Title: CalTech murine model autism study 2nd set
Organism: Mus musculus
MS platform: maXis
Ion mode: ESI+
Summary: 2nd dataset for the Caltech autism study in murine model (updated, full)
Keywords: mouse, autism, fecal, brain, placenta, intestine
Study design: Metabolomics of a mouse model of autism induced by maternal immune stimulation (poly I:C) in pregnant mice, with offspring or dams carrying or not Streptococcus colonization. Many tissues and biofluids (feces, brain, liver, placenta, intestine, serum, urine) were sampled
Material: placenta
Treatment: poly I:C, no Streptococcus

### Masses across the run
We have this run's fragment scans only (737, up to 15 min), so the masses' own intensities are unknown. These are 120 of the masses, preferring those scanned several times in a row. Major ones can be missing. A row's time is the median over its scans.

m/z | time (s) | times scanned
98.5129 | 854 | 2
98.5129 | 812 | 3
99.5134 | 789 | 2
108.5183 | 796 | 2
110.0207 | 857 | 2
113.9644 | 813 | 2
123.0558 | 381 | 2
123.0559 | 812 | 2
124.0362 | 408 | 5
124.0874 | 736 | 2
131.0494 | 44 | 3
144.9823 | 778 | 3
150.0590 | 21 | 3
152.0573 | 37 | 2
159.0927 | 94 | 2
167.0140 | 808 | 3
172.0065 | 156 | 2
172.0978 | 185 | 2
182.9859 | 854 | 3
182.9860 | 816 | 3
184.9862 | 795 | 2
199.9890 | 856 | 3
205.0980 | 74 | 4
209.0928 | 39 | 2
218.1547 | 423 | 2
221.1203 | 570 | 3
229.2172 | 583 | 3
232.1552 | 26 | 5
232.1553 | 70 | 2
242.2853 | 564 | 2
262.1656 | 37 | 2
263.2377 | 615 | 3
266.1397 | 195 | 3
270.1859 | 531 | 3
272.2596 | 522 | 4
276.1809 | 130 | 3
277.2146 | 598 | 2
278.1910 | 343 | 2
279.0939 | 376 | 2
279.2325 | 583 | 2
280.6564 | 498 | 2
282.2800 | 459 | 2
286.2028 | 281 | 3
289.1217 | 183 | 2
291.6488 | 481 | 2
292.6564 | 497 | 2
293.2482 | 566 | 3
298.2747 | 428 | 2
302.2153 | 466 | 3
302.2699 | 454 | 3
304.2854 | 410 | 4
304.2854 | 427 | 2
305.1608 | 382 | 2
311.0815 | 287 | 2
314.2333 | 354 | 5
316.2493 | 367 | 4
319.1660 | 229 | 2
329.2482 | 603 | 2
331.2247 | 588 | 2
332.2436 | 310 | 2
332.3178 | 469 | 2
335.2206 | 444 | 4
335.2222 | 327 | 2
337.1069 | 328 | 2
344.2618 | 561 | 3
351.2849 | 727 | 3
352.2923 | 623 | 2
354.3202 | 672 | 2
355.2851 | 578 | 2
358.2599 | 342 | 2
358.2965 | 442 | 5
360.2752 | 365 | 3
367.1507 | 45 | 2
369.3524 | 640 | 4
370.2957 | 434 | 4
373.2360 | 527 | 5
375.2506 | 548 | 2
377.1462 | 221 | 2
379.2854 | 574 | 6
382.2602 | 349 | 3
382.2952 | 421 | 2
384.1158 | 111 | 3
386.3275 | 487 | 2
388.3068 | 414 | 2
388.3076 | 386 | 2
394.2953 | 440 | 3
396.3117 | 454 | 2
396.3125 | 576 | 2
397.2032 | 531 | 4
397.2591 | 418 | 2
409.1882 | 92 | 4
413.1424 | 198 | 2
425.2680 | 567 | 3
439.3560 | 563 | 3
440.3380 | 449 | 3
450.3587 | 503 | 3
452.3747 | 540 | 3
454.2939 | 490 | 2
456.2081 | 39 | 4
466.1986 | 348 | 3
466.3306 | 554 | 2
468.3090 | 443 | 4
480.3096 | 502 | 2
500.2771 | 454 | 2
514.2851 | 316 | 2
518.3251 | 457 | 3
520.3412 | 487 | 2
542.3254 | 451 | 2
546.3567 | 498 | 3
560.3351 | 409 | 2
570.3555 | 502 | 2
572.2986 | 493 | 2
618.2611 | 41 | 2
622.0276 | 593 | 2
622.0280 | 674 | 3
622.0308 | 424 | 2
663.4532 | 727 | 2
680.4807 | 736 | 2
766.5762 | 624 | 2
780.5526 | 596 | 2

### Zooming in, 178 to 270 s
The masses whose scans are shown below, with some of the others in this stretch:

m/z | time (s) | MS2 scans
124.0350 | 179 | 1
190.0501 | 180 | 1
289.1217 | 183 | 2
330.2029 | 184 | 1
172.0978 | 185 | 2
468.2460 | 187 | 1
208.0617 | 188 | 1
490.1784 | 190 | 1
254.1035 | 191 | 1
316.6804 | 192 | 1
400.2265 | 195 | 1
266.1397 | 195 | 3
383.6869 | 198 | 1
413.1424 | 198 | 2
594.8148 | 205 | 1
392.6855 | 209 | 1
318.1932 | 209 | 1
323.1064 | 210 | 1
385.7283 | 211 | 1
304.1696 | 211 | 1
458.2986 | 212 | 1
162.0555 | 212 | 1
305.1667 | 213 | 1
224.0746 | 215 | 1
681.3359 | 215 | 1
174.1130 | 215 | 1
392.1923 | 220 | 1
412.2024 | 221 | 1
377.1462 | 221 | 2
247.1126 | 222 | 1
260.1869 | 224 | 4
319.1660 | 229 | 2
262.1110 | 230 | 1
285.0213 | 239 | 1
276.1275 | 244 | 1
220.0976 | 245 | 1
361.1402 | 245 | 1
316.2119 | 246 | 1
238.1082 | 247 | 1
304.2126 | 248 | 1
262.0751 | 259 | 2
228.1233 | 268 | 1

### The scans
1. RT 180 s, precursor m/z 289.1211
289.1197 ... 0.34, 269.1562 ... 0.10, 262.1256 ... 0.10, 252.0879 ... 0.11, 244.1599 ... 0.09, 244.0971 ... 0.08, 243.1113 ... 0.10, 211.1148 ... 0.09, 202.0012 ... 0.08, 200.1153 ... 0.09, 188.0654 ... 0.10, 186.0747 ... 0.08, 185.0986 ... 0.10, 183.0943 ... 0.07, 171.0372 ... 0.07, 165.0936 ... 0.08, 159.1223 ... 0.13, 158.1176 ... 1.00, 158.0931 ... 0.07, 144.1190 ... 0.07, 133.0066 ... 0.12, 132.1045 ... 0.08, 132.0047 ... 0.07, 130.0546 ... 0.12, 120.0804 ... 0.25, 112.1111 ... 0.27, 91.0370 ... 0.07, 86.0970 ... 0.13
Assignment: Small ions: 86.0970 C5H12N+. No confident formula. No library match.

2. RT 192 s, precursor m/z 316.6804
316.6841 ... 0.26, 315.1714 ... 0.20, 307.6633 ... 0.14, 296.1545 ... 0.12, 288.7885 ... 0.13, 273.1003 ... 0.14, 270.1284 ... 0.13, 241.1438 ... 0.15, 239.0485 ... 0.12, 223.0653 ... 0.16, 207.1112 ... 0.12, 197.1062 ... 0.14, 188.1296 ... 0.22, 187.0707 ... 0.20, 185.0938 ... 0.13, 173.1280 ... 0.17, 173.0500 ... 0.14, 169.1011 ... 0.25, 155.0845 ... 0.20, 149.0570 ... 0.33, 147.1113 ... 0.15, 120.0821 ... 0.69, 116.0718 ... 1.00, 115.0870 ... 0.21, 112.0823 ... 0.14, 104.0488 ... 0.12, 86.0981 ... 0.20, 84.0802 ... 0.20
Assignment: Small ions: 115.0870 C5H11N2O+. No confident formula. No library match.

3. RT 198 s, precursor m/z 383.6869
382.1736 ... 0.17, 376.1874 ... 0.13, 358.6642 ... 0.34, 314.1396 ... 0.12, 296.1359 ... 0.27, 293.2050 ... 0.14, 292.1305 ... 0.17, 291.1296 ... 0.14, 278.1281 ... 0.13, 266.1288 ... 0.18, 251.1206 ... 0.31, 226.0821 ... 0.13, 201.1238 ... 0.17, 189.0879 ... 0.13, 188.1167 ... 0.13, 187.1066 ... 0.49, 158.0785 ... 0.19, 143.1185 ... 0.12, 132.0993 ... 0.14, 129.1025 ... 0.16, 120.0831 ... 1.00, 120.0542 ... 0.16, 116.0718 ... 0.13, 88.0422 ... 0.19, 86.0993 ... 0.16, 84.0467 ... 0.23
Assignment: Small ions: 143.1185 C7H15N2O+, 129.1025 C6H13N2O+. No confident formula. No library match.

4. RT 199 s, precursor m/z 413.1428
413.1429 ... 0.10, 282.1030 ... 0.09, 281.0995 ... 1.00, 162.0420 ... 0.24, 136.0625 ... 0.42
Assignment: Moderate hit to N6-Threonylcarbamoyladenosine, C1(O)C(CO)OC(n2cnc3c(NC(=O)NC(C(=O)O)C(C)O)ncnc32)C1O; C15H20N6O8 as [M+H]+. The formula is firmer than the structure. Class: Nucleosides, nucleotides, and analogues > Purine nucleosides.
Peak formulas, by exact mass:
136.0625 C5H6N5+
162.0420 C6H4N5O+
281.0995 C9H17N2O8+
413.1429 precursor

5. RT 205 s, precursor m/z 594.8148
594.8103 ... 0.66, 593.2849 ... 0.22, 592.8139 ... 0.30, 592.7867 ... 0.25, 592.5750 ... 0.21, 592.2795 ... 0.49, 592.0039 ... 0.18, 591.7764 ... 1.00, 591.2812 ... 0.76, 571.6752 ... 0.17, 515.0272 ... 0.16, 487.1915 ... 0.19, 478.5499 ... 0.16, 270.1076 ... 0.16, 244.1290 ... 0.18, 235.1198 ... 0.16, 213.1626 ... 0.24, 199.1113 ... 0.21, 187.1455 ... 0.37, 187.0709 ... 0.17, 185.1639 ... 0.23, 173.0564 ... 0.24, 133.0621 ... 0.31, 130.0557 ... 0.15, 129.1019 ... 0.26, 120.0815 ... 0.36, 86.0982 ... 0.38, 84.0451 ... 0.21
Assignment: Small ions: 173.0564 C6H9N2O4+, 120.0815 C8H10N+, 84.0451 C4H6NO+. No confident formula. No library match.

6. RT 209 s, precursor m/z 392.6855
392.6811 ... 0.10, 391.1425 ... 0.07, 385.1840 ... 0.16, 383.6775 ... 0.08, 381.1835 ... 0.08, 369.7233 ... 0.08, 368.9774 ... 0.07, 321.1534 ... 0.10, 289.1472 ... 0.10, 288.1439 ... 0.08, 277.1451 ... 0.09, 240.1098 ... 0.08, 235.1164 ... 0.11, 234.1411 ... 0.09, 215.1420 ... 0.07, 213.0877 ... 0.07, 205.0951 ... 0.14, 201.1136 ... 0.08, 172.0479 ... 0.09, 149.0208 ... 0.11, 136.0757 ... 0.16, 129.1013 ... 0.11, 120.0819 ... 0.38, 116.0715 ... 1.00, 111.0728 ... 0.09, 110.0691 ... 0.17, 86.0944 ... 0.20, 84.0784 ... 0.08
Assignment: Small ions: 120.0819 C8H10N+, 116.0715 C5H10NO2+. No confident formula. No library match.

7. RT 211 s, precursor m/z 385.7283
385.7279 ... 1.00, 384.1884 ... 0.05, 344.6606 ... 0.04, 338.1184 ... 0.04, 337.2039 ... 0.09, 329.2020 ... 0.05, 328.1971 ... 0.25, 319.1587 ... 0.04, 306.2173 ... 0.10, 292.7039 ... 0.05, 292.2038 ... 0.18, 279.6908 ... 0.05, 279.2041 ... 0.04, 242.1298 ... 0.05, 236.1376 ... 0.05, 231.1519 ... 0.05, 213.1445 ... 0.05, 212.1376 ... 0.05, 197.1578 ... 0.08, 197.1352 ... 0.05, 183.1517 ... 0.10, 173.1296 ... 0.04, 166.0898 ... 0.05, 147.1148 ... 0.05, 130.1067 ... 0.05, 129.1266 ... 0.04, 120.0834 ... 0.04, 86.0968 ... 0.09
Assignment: Small ions: 173.1296 C8H17N2O2+, 86.0968 C5H12N+. No confident formula. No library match.

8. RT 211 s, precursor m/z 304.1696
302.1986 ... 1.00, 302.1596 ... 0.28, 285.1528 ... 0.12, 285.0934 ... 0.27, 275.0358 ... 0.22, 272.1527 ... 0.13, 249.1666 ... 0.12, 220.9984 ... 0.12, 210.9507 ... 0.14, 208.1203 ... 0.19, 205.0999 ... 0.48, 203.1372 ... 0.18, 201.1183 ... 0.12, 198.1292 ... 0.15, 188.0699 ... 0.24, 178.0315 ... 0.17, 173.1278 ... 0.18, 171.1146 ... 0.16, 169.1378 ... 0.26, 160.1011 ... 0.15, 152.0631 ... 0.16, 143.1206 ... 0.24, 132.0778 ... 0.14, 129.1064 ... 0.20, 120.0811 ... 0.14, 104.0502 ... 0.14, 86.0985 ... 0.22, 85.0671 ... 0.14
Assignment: Small ions: 120.0811 C8H10N+, 104.0502 C7H6N+. No confident formula. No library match.

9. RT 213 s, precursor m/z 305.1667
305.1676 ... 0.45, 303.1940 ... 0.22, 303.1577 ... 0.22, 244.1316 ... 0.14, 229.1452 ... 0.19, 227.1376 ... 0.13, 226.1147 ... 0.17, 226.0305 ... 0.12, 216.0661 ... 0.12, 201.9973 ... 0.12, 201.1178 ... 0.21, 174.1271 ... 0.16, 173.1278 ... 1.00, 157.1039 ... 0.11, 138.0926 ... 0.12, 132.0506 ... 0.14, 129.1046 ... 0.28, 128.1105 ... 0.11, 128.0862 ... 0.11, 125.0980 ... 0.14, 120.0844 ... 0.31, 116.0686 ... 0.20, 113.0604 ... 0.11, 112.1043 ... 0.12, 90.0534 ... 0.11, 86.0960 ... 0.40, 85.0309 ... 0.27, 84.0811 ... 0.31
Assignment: Small ions: 138.0926 C8H12NO+, 84.0811 C5H10N+. No confident formula. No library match.

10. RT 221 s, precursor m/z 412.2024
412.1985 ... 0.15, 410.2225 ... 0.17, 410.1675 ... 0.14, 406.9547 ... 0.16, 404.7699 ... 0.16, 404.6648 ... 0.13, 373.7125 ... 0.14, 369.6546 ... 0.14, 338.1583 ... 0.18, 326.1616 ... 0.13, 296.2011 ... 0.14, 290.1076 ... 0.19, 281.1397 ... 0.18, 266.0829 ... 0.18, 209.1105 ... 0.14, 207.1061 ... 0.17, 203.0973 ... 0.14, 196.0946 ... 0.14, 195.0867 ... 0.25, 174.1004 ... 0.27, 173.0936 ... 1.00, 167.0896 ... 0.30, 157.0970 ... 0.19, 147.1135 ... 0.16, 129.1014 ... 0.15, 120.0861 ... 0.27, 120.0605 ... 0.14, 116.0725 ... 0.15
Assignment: Small ions: 147.1135 C6H15N2O2+. No confident formula. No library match.

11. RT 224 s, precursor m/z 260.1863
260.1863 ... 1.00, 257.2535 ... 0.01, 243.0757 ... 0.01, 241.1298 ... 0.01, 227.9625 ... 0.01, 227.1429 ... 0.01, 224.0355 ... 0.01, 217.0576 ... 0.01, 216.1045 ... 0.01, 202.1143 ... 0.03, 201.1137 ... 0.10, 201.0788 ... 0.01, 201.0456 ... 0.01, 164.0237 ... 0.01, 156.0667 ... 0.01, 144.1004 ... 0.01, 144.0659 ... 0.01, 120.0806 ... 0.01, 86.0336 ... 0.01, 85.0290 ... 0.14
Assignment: Composition C13H26NO4+; not identified further. Confidence 1.00.
Peak formulas, by exact mass:
85.0290 C4H5O2+
120.0806 C8H10N+
144.0659 C6H10NO3+
201.1137 C10H17O4+ loss of C3H9N
260.1863 precursor

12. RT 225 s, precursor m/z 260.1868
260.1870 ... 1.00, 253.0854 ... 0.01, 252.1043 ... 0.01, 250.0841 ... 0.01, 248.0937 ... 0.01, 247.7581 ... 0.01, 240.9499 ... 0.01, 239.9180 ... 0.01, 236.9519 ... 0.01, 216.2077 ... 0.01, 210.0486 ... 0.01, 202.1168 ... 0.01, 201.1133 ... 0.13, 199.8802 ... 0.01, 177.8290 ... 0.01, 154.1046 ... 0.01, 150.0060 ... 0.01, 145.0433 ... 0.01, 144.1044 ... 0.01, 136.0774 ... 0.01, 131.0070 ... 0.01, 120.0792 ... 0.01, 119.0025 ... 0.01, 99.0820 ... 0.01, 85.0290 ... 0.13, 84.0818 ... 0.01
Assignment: Composition C13H26NO4+; not identified further. Confidence 0.95. Class: Fatty Acyls.
Peak formulas, by exact mass:
84.0818 C5H10N+
85.0290 C4H5O2+
201.1133 C10H17O4+ loss of C3H9N
260.1870 precursor

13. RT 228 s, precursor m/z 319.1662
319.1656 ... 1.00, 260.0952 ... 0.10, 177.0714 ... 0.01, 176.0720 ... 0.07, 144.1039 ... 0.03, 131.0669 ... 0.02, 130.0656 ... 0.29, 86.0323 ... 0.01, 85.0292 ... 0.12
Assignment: Ion C17H23N2O4+, likely [M+H]+ of C17H22N2O4; structure open. This scan alone may not settle the call. Confidence 0.76.
Peak formulas, by exact mass:
85.0292 C4H5O2+
130.0656 C9H8N+
176.0720 C10H10NO2+
177.0714 C14H9+
319.1656 precursor
Structure candidates for C17H22N2O4 [M+H]+, most likely first:
C[N+](C)(C)CC(CC(=O)[O-])OC(=O)Cc1c[nH]c2ccccc12: 26%
C[N+](C)(C)CC(CC(=O)[O-])OC(=O)Cn1ccc2ccccc21 (in silico): 3%
something else: 71%

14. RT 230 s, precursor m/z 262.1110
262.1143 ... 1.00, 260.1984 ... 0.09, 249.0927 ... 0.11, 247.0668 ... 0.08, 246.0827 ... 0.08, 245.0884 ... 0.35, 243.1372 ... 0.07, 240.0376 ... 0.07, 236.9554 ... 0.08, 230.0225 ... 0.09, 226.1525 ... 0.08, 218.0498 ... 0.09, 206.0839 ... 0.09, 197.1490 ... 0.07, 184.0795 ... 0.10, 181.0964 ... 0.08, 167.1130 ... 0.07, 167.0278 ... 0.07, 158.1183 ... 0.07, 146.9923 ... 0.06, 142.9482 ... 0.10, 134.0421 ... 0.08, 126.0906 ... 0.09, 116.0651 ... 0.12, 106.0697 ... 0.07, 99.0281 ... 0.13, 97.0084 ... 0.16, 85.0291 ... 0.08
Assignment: Small ions: 158.1183 C8H16NO2+, 85.0291 C4H5O2+. No confident formula. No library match.

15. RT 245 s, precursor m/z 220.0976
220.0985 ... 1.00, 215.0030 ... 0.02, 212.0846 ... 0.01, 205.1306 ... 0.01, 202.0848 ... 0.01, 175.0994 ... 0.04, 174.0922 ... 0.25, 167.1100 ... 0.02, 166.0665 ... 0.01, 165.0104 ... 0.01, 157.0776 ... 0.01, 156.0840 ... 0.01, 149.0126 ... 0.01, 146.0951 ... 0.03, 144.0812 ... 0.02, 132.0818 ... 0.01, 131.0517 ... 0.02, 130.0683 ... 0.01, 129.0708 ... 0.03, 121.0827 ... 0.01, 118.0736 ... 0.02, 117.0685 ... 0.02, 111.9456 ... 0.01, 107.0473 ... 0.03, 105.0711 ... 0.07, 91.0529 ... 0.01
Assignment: Composition C12H14NO3+; not identified further. Confidence 0.98. Class: Carboxylic acids and derivatives.
Peak formulas, by exact mass:
105.0711 C8H9+
129.0708 C10H9+ loss of C2H5NO3
132.0818 C9H10N+ loss of C3H4O3
144.0812 C10H10N+ loss of C2H4O3
166.0665 C12H8N+ loss of 3 H2O
174.0922 C11H12NO+ loss of CH2O2
175.0994 C11H13NO+•
220.0985 precursor

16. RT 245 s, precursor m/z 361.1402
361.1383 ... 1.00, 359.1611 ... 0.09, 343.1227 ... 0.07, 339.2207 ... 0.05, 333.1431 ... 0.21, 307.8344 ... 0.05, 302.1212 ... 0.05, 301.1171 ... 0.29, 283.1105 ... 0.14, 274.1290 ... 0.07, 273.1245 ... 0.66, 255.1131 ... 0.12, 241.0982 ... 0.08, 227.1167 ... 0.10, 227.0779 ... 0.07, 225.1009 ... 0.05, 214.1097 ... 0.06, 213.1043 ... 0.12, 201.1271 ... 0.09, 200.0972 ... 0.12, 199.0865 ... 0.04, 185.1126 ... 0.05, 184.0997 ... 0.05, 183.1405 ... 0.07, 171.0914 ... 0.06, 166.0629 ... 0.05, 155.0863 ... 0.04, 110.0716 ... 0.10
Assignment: Small ions: 155.0863 C12H11+, 110.0716 C5H8N3+. No confident formula. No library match.

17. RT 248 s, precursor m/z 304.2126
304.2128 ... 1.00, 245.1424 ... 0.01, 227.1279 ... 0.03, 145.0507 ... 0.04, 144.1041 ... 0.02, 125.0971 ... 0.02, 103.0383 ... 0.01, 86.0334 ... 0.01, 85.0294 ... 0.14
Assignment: Fragments are those of a acylcarnitine. Mass fits CAR 8:0;O, C15H29NO5, as [M+H]+. The places of the oxygens and of any double bond are not determined.
Peak formulas, by exact mass:
85.0294 C4H5O2+
125.0971 C8H13O+
145.0507 C6H9O4+
227.1279 C12H19O4+
304.2128 precursor

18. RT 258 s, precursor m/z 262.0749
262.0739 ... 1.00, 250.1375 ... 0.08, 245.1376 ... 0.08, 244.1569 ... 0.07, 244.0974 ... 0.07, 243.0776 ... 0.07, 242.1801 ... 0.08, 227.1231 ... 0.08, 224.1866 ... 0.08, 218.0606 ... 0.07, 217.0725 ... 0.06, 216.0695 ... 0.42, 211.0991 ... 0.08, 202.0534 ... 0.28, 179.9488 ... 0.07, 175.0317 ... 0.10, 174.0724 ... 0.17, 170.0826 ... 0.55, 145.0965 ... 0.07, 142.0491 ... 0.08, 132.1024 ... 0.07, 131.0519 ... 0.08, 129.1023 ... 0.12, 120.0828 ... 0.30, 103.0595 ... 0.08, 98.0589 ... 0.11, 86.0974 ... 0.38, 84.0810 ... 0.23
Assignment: Losses from the precursor: CH2O2 to 216.0695, C2H4O2 to 202.0534. Small ions: 170.0826 C8H12NO3+, 132.1024 C6H14NO2+, 86.0974 C5H12N+, 84.0810 C5H10N+. Ranked ion formulas (unconfirmed): C10H16NO5S+, score 0.21. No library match.

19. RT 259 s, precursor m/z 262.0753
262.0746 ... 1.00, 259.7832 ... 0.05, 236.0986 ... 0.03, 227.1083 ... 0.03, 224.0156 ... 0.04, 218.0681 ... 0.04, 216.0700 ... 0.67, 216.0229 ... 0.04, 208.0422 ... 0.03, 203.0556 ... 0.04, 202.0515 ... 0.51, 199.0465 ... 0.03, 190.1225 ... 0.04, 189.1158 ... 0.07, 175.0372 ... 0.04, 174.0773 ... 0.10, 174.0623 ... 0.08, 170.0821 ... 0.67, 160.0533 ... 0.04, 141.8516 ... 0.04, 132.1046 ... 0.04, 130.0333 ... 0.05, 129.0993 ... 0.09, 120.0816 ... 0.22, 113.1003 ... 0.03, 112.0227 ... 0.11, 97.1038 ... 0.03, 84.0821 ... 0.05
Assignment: Losses from the precursor: CH2O2 to 216.0700. Small ions: 170.0821 C8H12NO3+, 120.0816 C8H10N+. No confident formula. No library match.

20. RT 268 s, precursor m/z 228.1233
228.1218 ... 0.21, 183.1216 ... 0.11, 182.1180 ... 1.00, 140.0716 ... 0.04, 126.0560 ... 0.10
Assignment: Ion C11H18NO4+, likely [M+H]+ of C11H17NO4; structure open. Confidence 0.98. Class: Carboxylic acids and derivatives.
Peak formulas, by exact mass:
126.0560 C6H8NO2+
140.0716 C7H10NO2+ loss of C4H8O2
182.1180 C10H16NO2+ loss of CH2O2
228.1218 precursor
Structure candidates for C11H17NO4 [M+H]+, most likely first:
2-(2,6-dioxopiperidin-1-yl)-4-methylpentanoic acid, CC(C)CC(C(=O)O)N1C(=O)CCCC1=O: 12%
2-(2,6-dioxopiperidin-1-yl)-3-methylpentanoic acid, CCC(C)C(C(=O)O)N1C(=O)CCCC1=O: 12%
2-(2,6-dioxopiperidin-1-yl)hexanoic acid, CCCCC(C(=O)O)N1C(=O)CCCC1=O: 8%
something else: 68%

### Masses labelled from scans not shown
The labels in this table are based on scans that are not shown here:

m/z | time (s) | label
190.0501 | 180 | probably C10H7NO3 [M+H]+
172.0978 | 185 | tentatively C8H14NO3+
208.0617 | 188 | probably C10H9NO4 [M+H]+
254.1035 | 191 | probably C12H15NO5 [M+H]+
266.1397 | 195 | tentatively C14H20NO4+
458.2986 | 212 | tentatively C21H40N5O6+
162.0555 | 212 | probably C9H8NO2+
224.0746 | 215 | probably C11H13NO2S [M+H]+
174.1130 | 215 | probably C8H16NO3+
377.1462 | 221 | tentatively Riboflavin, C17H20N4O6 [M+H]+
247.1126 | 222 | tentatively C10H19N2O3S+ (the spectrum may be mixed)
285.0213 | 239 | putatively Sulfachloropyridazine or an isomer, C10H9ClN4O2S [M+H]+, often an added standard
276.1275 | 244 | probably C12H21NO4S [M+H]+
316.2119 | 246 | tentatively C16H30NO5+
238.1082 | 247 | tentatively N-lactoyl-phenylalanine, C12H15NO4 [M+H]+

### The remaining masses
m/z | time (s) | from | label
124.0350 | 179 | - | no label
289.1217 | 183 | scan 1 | no label
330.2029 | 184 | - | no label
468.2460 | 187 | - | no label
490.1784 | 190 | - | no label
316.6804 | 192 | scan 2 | no label
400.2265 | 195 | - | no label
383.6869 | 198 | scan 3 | no label
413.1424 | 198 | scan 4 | tentatively N6-Threonylcarbamoyladenosine or an isomer, C15H20N6O8 [M+H]+
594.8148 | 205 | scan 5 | no label
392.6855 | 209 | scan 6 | no label
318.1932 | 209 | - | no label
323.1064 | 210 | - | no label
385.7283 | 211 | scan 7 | no label
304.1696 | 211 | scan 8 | no label
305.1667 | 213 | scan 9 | no label
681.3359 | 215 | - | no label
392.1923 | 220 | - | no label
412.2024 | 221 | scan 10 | no label
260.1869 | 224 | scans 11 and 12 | C13H26NO4+
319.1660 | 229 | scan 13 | probably C17H22N2O4 [M+H]+
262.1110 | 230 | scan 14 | no label
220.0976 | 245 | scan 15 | C12H14NO3+
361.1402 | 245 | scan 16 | no label
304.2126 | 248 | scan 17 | CAR 8:0;O, C15H29NO5 [M+H]+
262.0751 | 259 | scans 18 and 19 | no label
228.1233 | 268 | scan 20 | probably C11H17NO4 [M+H]+